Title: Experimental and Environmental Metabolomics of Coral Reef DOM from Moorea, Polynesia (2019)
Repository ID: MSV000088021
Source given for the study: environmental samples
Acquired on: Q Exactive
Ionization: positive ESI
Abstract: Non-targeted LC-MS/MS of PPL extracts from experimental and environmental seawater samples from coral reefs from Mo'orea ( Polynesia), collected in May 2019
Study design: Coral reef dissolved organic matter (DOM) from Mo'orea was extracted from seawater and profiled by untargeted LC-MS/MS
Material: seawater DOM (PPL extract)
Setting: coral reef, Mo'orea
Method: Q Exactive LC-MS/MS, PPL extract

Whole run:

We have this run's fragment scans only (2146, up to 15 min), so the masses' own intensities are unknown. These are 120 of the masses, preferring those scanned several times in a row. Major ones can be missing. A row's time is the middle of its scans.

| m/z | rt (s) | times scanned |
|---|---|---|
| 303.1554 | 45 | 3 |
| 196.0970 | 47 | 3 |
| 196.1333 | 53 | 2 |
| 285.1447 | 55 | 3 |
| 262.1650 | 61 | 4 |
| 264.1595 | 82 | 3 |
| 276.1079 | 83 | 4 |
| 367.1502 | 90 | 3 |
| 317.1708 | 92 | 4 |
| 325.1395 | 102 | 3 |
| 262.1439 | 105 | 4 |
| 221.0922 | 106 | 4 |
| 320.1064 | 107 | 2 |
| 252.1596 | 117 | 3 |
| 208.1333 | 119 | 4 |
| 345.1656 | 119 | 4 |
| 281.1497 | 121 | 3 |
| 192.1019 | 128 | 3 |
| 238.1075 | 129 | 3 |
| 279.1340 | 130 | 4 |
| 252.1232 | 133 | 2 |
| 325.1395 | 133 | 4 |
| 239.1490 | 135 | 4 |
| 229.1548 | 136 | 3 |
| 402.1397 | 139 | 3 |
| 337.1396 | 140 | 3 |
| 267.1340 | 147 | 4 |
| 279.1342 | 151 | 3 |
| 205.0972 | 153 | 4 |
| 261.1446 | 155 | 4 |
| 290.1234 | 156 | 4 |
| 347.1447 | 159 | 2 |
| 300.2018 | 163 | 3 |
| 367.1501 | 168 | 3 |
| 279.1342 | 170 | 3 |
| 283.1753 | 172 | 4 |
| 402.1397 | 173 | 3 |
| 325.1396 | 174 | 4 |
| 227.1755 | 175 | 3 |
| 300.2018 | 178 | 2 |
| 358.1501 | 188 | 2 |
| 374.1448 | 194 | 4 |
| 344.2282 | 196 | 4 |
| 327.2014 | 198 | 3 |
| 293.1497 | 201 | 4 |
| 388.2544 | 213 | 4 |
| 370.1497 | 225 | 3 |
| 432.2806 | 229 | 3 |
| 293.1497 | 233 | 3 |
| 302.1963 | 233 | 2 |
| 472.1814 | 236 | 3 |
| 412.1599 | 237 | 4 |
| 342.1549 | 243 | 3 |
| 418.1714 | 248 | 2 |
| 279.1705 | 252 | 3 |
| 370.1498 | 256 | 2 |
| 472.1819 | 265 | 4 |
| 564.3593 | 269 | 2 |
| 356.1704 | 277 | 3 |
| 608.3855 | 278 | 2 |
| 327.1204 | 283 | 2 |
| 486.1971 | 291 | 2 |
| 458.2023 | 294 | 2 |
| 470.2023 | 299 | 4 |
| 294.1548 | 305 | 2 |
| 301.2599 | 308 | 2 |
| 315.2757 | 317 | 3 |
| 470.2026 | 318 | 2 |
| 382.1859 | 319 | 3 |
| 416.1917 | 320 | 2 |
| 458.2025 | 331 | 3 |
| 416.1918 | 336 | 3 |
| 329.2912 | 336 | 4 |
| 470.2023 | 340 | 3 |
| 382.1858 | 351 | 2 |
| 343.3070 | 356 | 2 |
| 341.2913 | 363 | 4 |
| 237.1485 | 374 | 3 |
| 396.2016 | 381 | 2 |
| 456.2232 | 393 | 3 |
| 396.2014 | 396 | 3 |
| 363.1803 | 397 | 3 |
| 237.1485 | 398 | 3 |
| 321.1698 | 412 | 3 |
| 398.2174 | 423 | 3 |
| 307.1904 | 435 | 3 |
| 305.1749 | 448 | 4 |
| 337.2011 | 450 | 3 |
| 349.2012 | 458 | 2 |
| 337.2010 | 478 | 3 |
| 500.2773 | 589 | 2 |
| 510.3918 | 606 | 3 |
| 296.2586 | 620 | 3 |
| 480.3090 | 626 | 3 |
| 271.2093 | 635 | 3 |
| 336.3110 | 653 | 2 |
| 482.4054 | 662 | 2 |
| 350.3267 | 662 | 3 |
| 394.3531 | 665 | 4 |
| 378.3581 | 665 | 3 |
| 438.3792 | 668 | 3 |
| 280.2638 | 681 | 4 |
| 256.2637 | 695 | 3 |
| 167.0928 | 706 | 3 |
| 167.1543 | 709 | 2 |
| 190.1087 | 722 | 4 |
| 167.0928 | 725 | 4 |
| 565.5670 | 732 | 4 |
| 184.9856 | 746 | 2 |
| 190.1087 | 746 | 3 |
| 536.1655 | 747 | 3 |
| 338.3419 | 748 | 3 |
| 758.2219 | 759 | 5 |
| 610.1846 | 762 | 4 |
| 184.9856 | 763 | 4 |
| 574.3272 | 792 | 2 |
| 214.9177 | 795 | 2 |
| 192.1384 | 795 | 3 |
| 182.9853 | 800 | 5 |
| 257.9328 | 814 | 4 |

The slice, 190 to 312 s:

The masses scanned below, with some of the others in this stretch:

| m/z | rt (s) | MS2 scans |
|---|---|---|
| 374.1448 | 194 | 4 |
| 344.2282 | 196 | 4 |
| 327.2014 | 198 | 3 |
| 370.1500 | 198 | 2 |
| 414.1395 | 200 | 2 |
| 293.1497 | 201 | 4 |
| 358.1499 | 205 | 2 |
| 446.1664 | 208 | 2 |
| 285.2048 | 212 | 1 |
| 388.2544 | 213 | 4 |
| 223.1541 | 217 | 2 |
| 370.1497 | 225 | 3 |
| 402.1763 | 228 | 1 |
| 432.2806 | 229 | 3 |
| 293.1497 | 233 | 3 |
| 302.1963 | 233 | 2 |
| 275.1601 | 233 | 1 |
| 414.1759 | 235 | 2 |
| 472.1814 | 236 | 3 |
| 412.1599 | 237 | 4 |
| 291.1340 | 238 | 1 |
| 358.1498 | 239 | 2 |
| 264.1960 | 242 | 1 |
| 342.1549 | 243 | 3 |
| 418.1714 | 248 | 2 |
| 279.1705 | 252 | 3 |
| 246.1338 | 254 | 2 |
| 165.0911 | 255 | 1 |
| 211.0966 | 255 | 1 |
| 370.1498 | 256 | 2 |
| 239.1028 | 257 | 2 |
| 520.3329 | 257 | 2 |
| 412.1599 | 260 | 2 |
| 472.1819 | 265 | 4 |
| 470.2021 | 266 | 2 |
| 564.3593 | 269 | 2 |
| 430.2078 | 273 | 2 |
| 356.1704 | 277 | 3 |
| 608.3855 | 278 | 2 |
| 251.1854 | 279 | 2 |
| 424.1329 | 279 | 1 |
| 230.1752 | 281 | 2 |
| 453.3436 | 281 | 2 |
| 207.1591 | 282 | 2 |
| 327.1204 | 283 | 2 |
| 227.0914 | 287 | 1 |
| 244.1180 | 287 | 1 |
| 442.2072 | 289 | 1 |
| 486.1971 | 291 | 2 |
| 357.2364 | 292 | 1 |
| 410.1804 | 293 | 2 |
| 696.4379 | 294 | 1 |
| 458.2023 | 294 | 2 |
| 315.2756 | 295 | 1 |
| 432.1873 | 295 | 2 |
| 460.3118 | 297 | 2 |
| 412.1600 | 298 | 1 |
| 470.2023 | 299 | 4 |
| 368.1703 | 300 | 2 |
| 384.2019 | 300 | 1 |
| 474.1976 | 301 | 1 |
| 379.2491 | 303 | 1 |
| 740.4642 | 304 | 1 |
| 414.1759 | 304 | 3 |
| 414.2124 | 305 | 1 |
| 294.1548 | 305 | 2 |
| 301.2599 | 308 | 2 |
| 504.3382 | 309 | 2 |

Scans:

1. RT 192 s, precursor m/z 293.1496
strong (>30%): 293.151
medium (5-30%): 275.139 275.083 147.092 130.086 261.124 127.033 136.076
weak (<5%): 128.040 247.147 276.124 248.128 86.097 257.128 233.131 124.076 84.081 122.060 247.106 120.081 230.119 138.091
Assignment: The ion is C15H21N2O4+.
Peak assignments:
  293.151 = C15H21N2O4+ precursor
  276.124 = C15H18NO4+ (loss of NH3)
  275.139 = C15H19N2O3+ (loss of H2O)
  261.124 = C14H17N2O3+ (loss of CH4O)
  248.128 = C14H18NO3+ (loss of CH3NO)
  230.119 = C14H16NO2+ (loss of CH5NO2)
  147.092 = C9H11N2+ (loss of C6H10O4)
  138.091 = C8H12NO+ (loss of C7H9NO3)
  136.076 = C8H10NO+ (loss of C7H11NO3)
  130.086 = C6H12NO2+ (loss of C9H9NO2)
  124.076 = C7H10NO+ (loss of C8H11NO3)
  122.060 = C7H8NO+ (loss of C8H13NO3)
  120.081 = C8H10N+ (loss of C7H11NO4)
  86.097 = C5H12N+
  84.081 = C5H10N+

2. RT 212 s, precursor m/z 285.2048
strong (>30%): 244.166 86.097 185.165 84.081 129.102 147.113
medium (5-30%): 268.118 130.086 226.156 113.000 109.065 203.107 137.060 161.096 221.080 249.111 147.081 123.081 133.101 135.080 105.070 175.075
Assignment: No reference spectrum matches. No formula scored well. By mass alone: 123.081 C8H11O+, 109.065 C7H9O+, 86.097 C5H12N+, 84.081 C5H10N+.

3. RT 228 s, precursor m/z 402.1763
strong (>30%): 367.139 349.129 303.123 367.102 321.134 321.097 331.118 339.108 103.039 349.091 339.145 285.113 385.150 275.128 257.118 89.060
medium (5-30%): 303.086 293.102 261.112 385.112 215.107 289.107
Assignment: C18H28NO9+; most likely C18H24O9 as [M+NH4]+. No structure assigned.
Peak assignments:
  385.150 = C18H25O9+ (loss of NH3)
  367.139 = C18H23O8+ (loss of H2O + NH3)
  349.129 = C18H21O7+ (loss of 2 H2O + NH3)
  339.145 = C17H23O7+ (loss of CH5NO2)
  339.108 = C16H19O8+
  331.118 = C18H19O6+
  321.134 = C17H21O6+
  321.097 = C16H17O7+
  303.123 = C17H19O5+
  303.086 = C16H15O6+
  293.102 = C15H17O6+
  289.107 = C16H17O5+
  285.113 = C17H17O4+
  275.128 = C16H19O4+
  261.112 = C15H17O4+
  257.118 = C16H17O3+
  215.107 = C14H15O2+
  103.039 = C4H7O3+
  89.060 = C4H9O2+

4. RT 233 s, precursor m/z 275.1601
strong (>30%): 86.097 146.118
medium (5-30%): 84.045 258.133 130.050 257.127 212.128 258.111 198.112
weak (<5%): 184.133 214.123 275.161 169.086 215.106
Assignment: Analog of gamma-Glutamylleucine (CC(C)CC(N=C(O)CCC(N)C(=O)O)C(=O)O); mass difference +14.0157, +CH2. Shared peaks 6, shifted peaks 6. Formula C12H22N2O5, [M+H]+. Suggests one more CH2 (methylated form or homolog). Treat the relationship as a lead only.
Peak assignments:
  275.161 = C12H23N2O5+ precursor
  258.133 = C12H20NO5+ (loss of NH3)
  212.128 = C11H18NO3+ (loss of CH5NO2)
  198.112 = C10H16NO3+ (loss of C2H7NO2)
  184.133 = C10H18NO2+ (loss of C2H5NO3)
  169.086 = C9H13O3+ (loss of C3H10N2O2)
  146.118 = C7H16NO2+ (loss of C5H7NO3)
  130.050 = C5H8NO3+ (loss of C7H15NO2)
  86.097 = C5H12N+ (loss of C7H11NO5)
  84.045 = C4H6NO+ (loss of C8H17NO4)

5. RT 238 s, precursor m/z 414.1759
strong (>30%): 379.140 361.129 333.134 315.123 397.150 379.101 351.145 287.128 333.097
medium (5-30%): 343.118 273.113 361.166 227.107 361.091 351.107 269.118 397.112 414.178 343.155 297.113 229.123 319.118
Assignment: C19H28NO9+; most likely C19H24O9 as [M+NH4]+. No structure assigned.
Peak assignments:
  414.178 = C19H28NO9+ precursor
  397.150 = C19H25O9+ (loss of NH3)
  379.140 = C19H23O8+ (loss of H2O + NH3)
  361.129 = C19H21O7+ (loss of 2 H2O + NH3)
  351.107 = C17H19O8+
  343.118 = C19H19O6+
  333.134 = C18H21O6+
  333.097 = C17H17O7+
  319.118 = C17H19O6+
  315.123 = C18H19O5+
  297.113 = C18H17O4+
  287.128 = C17H19O4+
  273.113 = C16H17O4+
  269.118 = C17H17O3+
  229.123 = C15H17O2+ (loss of C4H11NO7)
  227.107 = C15H15O2+

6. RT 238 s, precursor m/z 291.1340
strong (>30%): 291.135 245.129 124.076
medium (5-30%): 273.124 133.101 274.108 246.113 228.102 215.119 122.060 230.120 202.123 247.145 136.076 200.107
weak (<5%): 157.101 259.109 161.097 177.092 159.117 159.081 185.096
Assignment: The ion is C15H19N2O4+.
Peak assignments:
  291.135 = C15H19N2O4+ precursor
  274.108 = C15H16NO4+ (loss of NH3)
  273.124 = C15H17N2O3+ (loss of H2O)
  247.145 = C14H19N2O2+ (loss of CO2)
  246.113 = C14H16NO3+ (loss of CH3NO)
  245.129 = C14H17N2O2+ (loss of CH2O2)
  228.102 = C14H14NO2+ (loss of CH5NO2)
  215.119 = C13H15N2O+ (loss of C2H4O3)
  202.123 = C13H16NO+ (loss of C2H3NO3)
  200.107 = C13H14NO+ (loss of C2H5NO3)
  185.096 = C13H13O+ (loss of C2H6N2O3)
  177.092 = C11H13O2+ (loss of C4H6N2O2)
  161.097 = C11H13O+ (loss of C4H6N2O3)
  159.117 = C12H15+ (loss of C3H4N2O4)
  159.081 = C11H11O+ (loss of C4H8N2O3)
  157.101 = C12H13+ (loss of C3H6N2O4)
  136.076 = C8H10NO+ (loss of C7H9NO3)
  133.101 = C10H13+ (loss of C5H6N2O4)
  124.076 = C7H10NO+ (loss of C8H9NO3)
  122.060 = C7H8NO+ (loss of C8H11NO3)

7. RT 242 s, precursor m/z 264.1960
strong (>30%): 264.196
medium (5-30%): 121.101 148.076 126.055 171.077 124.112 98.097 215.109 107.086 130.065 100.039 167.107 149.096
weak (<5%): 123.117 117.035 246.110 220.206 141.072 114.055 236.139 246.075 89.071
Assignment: Ion formula probably C16H26NO2+.
Peak assignments:
  264.196 = C16H26NO2+ precursor
  220.206 = C15H26N+ (loss of CO2)
  167.107 = C10H15O2+ (loss of C6H11N)
  149.096 = C10H13O+ (loss of C6H13NO)
  148.076 = C9H10NO+ (loss of C7H16O)
  130.065 = C9H8N+
  126.055 = C6H8NO2+ (loss of C10H18)
  124.112 = C8H14N+ (loss of C8H12O2)
  123.117 = C9H15+ (loss of C7H11NO2)
  121.101 = C9H13+ (loss of C7H13NO2)
  114.055 = C5H8NO2+ (loss of C11H18)
  107.086 = C8H11+ (loss of C8H15NO2)
  100.039 = C4H6NO2+ (loss of C12H20)
  98.097 = C6H12N+ (loss of C10H14O2)

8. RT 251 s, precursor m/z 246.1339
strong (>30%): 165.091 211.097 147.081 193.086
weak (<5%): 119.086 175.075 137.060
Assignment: C11H20NO5+; most likely C11H16O5 as [M+NH4]+. No structure assigned.
Peak assignments:
  211.097 = C11H15O4+ (loss of H2O + NH3)
  193.086 = C11H13O3+ (loss of 2 H2O + NH3)
  165.091 = C10H13O2+
  147.081 = C10H11O+

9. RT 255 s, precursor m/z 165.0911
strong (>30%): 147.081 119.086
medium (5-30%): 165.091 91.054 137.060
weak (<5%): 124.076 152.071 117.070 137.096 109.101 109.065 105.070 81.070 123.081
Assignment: The ion is C10H13O2+.
Peak assignments:
  165.091 = C10H13O2+ precursor
  147.081 = C10H11O+ (loss of H2O)
  137.060 = C8H9O2+ (loss of C2H4)
  119.086 = C9H11+ (loss of CH2O2)
  91.054 = C7H7+ (loss of C3H6O2)

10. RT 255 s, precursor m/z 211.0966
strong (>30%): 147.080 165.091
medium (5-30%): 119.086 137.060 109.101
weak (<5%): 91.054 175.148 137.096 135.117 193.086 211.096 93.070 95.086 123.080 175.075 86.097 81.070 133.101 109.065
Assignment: Elutes with scan 8, and the two masses fit one molecule, C11H16O5, as [M+NH4]+ there and [M+H-H2O]+ here. So this ion is probably C11H15O4+.
Peak assignments:
  211.096 = C11H15O4+ precursor
  165.091 = C10H13O2+ (loss of CH2O2)
  147.080 = C10H11O+ (loss of CH2O2 + H2O)
  137.096 = C9H13O+ (loss of C2H2O3)
  137.060 = C8H9O2+ (loss of C3H6O2)
  119.086 = C9H11+ (loss of C2H4O4)
  109.101 = C8H13+ (loss of C3H2O4)
  91.054 = C7H7+ (loss of C4H8O4)

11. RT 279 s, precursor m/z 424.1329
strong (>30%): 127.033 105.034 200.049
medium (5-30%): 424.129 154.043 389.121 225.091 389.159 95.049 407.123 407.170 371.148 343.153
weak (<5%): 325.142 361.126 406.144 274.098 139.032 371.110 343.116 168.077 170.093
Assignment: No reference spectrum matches. Tentative formulas, best first: C22H22N3O4S+ 0.50. Top candidate: [M+H]+ of C22H21N3O4S. Assuming C22H22N3O4S+: fragments: 154.043 C6H8N3S+, 127.033 C5H7N2S+, 105.034 C7H5O+, 95.049 C6H7O+.

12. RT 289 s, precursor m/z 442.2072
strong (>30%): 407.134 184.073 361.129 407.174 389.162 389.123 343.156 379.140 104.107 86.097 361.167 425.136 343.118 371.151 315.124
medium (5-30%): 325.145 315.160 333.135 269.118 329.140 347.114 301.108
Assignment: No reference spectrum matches. No formula scored well. By mass alone: 104.107 C5H14NO+, 86.097 C5H12N+.

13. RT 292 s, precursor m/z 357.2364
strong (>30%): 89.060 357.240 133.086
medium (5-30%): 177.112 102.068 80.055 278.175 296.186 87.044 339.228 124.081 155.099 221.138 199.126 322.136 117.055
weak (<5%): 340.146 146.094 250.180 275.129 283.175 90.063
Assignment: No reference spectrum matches. No formula scored well. By mass alone: 133.086 C6H13O3+, 117.055 C5H9O3+, 89.060 C4H9O2+, 87.044 C4H7O2+.

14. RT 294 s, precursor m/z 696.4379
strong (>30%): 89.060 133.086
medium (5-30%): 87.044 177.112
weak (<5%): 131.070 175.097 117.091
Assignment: [M+NH4]+ of C30H62O16, probably HO-PEG15-OH, OCCOCCOCCOCCOCCOCCOCCOCCOCCOCCOCCOCCOCCOCCOCCO. Class: Organooxygen compounds.
Peak assignments:
  177.112 = C8H17O4+ from *CCOCCOCCOCCO
  133.086 = C6H13O3+ from *CCOCCOCCO
  131.070 = C6H11O3+
  89.060 = C4H9O2+ from *CCOCCO
  87.044 = C4H7O2+
Candidates for C30H62O16 [M+NH4]+, with the chance of each:
  89% HO-PEG15-OH, OCCOCCOCCOCCOCCOCCOCCOCCOCCOCCOCCOCCOCCOCCOCCO
  11% something else

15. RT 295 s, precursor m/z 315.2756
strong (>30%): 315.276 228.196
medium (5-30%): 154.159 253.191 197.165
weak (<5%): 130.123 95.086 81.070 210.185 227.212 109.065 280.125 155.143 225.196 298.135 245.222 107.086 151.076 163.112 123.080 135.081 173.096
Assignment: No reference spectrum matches. Tentative formulas, best first: C16H35N4O2+ 0.25. By mass alone: 154.159 C10H20N+, 130.123 C7H16NO+, 109.065 C7H9O+, 107.086 C8H11+, 95.086 C7H11+, 81.070 C6H9+.

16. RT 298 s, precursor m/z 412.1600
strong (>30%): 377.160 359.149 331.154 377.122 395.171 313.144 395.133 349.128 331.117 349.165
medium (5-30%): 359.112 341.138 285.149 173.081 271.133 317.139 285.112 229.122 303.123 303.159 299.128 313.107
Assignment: C19H26NO9+; most likely C19H22O9 as [M+NH4]+. No structure assigned.
Peak assignments:
  395.133 = C19H23O9+ (loss of NH3)
  349.128 = C18H21O7+ (loss of CH5NO2)
  331.117 = C18H19O6+
  317.139 = C18H21O5+ (loss of CH5NO4)
  313.107 = C18H17O5+
  303.159 = C18H23O4+ (loss of CH3NO5)
  303.123 = C17H19O5+ (loss of C2H7NO4)
  299.128 = C18H19O4+
  285.149 = C18H21O3+ (loss of CH5NO6)
  285.112 = C17H17O4+
  271.133 = C17H19O3+ (loss of C2H7NO6)
  229.122 = C15H17O2+ (loss of C4H9NO7)
  173.081 = C8H13O4+

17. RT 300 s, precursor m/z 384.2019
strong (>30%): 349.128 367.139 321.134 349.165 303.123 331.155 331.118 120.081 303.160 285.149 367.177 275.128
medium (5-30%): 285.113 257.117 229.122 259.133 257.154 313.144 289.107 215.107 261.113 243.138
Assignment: The ion is C19H30NO7+.
Peak assignments:
  349.165 = C19H25O6+ (loss of H2O + NH3)
  331.155 = C19H23O5+ (loss of 2 H2O + NH3)
  321.134 = C17H21O6+
  313.144 = C19H21O4+
  303.160 = C18H23O4+
  303.123 = C17H19O5+
  289.107 = C16H17O5+
  285.149 = C18H21O3+
  285.113 = C17H17O4+
  275.128 = C16H19O4+
  259.133 = C16H19O3+
  257.154 = C17H21O2+
  257.117 = C16H17O3+
  243.138 = C16H19O2+

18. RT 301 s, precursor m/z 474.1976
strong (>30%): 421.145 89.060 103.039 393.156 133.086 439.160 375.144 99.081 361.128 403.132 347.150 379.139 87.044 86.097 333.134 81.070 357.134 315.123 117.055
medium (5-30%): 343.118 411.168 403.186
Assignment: The ion is C21H32NO11+.
Peak assignments:
  439.160 = C21H27O10+ (loss of H2O + NH3)
  393.156 = C20H25O8+
  379.139 = C19H23O8+
  375.144 = C20H23O7+
  361.128 = C19H21O7+
  357.134 = C20H21O6+
  347.150 = C19H23O6+
  343.118 = C19H19O6+
  333.134 = C18H21O6+
  315.123 = C18H19O5+
  133.086 = C6H13O3+
  117.055 = C5H9O3+
  103.039 = C4H7O3+
  99.081 = C6H11O+
  89.060 = C4H9O2+
  87.044 = C4H7O2+
  81.070 = C6H9+

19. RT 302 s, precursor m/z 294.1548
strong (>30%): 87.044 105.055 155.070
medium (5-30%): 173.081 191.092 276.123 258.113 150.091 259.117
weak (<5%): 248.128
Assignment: [M+NH4]+ of C12H20O7; best candidate, uncertain: 3R-[3R-(3R-Hydroxybutyryloxy)-butyryloxy)buteric acid, CC(O)CC(=O)OC(C)CC(=O)OC(C)CC(=O)O. Class: Carboxylic acids and derivatives.
Peak assignments:
  259.117 = C12H19O6+ (loss of H2O + NH3)
  191.092 = C8H15O5+ (loss of C4H9NO2)
  173.081 = C8H13O4+ (loss of C4H11NO3)
  155.070 = C8H11O3+
  150.091 = C9H12NO+
  105.055 = C4H9O3+ (loss of C8H15NO4)
  87.044 = C4H7O2+
Candidates for C12H20O7 [M+NH4]+, with the chance of each:
  70% 3R-[3R-(3R-Hydroxybutyryloxy)-butyryloxy)buteric acid, CC(O)CC(=O)OC(C)CC(=O)OC(C)CC(=O)O
  30% something else

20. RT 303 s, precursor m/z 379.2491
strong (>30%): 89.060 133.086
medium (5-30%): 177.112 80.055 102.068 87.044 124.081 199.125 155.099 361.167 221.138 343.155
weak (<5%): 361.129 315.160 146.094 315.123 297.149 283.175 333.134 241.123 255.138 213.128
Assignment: Ion formula probably C22H35O5+.
Peak assignments:
  87.044 = C4H7O2+

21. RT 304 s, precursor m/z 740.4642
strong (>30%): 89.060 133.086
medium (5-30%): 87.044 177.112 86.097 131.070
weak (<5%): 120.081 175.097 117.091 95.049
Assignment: [M+NH4]+ of C32H66O17, probably HO-PEG16-OH, OCCOCCOCCOCCOCCOCCOCCOCCOCCOCCOCCOCCOCCOCCOCCOCCO.
Peak assignments:
  177.112 = C8H17O4+ from *CCOCCOCCOCCO
  133.086 = C6H13O3+ from *CCOCCOCCO
  131.070 = C6H11O3+
  89.060 = C4H9O2+ from *CCOCCO
  87.044 = C4H7O2+
Candidates for C32H66O17 [M+NH4]+, with the chance of each:
  83% HO-PEG16-OH, OCCOCCOCCOCCOCCOCCOCCOCCOCCOCCOCCOCCOCCOCCOCCOCCO
  17% something else

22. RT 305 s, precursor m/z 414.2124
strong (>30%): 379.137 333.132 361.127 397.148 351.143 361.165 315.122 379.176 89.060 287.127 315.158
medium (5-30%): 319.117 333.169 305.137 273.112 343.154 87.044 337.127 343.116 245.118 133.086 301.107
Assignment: C20H32NO8+; most likely C20H28O8 as [M+NH4]+. No structure assigned.

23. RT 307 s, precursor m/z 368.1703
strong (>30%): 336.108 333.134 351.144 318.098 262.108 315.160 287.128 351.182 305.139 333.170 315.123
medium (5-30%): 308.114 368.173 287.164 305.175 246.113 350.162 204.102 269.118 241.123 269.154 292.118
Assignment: The ion is C18H26NO7+.
Peak assignments:
  368.173 = C18H26NO7+ precursor
  351.144 = C18H23O7+ (loss of NH3)
  333.134 = C18H21O6+ (loss of H2O + NH3)
  315.123 = C18H19O5+ (loss of 2 H2O + NH3)
  308.114 = C15H18NO6+ (loss of C3H8O)
  305.139 = C17H21O5+ (loss of CH5NO2)
  292.118 = C15H18NO5+ (loss of C3H8O2)
  287.128 = C17H19O4+
  269.118 = C17H17O3+
  262.108 = C14H16NO4+ (loss of C4H10O3)
  246.113 = C14H16NO3+ (loss of C4H10O4)
  241.123 = C16H17O2+
  204.102 = C12H14NO2+ (loss of C6H12O5)

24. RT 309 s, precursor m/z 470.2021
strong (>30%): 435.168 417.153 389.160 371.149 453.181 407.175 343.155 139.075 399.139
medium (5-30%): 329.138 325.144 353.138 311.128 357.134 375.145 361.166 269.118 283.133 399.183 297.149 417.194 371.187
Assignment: C22H32NO10+; most likely C22H28O10 as [M+NH4]+. No structure assigned.
Peak assignments:
  389.160 = C21H25O7+
  375.145 = C20H23O7+
  371.149 = C21H23O6+
  361.166 = C20H25O6+ (loss of C2H7NO4)
  357.134 = C20H21O6+
  353.138 = C21H21O5+
  343.155 = C20H23O5+
  329.138 = C19H21O5+
  325.144 = C20H21O4+
  311.128 = C19H19O4+
  297.149 = C19H21O3+
  139.075 = C8H11O2+

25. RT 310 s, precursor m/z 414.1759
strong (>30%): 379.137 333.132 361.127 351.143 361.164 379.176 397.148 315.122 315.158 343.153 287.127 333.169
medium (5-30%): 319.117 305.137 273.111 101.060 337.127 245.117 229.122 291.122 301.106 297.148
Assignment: C19H28NO9+; most likely C19H24O9 as [M+NH4]+. No structure assigned.

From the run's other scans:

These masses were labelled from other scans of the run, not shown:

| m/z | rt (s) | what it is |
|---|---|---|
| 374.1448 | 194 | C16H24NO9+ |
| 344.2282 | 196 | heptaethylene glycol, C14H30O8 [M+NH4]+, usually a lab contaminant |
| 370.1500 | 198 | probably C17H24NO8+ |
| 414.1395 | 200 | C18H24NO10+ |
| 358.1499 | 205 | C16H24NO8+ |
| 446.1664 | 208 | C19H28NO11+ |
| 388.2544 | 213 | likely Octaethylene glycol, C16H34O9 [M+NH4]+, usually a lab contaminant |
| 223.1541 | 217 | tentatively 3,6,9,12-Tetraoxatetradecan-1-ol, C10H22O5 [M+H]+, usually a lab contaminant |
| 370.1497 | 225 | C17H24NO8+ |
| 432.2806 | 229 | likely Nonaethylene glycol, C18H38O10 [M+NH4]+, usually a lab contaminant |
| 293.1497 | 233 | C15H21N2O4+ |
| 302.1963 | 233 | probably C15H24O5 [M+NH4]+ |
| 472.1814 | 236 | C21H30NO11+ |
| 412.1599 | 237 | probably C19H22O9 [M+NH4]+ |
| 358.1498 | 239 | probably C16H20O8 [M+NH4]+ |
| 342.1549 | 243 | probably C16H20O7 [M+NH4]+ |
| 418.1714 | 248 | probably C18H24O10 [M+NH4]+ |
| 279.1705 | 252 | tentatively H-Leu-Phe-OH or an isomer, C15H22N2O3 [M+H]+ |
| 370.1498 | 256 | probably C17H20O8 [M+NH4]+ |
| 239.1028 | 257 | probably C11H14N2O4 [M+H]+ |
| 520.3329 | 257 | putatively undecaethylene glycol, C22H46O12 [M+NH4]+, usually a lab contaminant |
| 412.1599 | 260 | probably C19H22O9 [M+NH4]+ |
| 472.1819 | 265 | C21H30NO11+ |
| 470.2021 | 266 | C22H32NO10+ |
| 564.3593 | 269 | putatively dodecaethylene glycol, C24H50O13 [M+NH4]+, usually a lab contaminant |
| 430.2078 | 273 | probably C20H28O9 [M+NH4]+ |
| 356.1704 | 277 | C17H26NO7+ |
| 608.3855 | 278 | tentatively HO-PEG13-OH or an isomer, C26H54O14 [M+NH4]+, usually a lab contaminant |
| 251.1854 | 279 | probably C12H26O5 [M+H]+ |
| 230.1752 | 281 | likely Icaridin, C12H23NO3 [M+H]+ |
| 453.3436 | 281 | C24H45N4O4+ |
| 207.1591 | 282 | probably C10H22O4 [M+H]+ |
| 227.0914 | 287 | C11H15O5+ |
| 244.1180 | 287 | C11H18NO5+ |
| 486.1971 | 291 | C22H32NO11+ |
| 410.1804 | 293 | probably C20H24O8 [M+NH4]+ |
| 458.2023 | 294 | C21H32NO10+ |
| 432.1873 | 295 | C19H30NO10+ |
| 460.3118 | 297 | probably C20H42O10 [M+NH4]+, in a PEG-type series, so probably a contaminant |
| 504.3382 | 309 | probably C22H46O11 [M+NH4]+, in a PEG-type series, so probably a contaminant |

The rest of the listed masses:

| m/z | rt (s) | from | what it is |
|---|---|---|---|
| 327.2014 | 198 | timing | probably [M+H]+ of the molecule that gives 344.2282 (heptaethylene glycol), usually a lab contaminant |
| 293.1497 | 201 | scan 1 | C15H21N2O4+ |
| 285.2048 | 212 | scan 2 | no label |
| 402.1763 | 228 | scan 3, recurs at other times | probably C18H24O9 [M+NH4]+ (perhaps background, or a peak's tail) |
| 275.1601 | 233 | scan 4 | probably C12H22N2O5 [M+H]+ |
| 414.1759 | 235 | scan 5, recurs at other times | probably C19H24O9 [M+NH4]+ (perhaps background, or a peak's tail) |
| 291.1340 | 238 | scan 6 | C15H19N2O4+ |
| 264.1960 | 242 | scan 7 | tentatively C16H26NO2+ |
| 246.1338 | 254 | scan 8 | probably C11H16O5 [M+NH4]+ |
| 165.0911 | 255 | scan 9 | C10H13O2+ |
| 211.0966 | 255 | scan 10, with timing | probably [M+H-H2O]+ of the molecule that gives 246.1338 (C11H16O5) |
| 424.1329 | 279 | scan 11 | no label |
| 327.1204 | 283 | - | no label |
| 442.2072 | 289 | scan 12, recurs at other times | no label (perhaps background, or a peak's tail) |
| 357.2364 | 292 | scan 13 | no label |
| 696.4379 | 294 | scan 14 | likely HO-PEG15-OH, C30H62O16 [M+NH4]+, usually a lab contaminant |
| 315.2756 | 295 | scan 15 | no label |
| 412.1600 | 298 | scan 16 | probably C19H22O9 [M+NH4]+ |
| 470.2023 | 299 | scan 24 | probably C22H28O10 [M+NH4]+ |
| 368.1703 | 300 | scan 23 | C18H26NO7+ |
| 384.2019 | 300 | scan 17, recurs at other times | C19H30NO7+ (perhaps background, or a peak's tail) |
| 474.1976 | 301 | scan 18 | C21H32NO11+ |
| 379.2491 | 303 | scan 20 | tentatively C22H35O5+ |
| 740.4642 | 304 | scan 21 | likely HO-PEG16-OH, C32H66O17 [M+NH4]+, usually a lab contaminant |
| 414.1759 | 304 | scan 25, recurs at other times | probably C19H24O9 [M+NH4]+ (perhaps background, or a peak's tail) |
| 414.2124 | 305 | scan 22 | probably C20H28O8 [M+NH4]+ |
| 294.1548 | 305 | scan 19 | tentatively 3R-[3R-(3R-Hydroxybutyryloxy)-butyryloxy)buteric acid, C12H20O7 [M+NH4]+ |
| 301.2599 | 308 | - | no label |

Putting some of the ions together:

- At 196 s, 2 masses probably come from one molecule, heptaethylene glycol (C14H30O8), usually a lab contaminant: 344.2282 [M+NH4]+ and 327.2014 [M+H]+.
- At 254 s, 2 masses probably come from one molecule, C11H16O5: 246.1338 [M+NH4]+ and 211.0966 [M+H-H2O]+.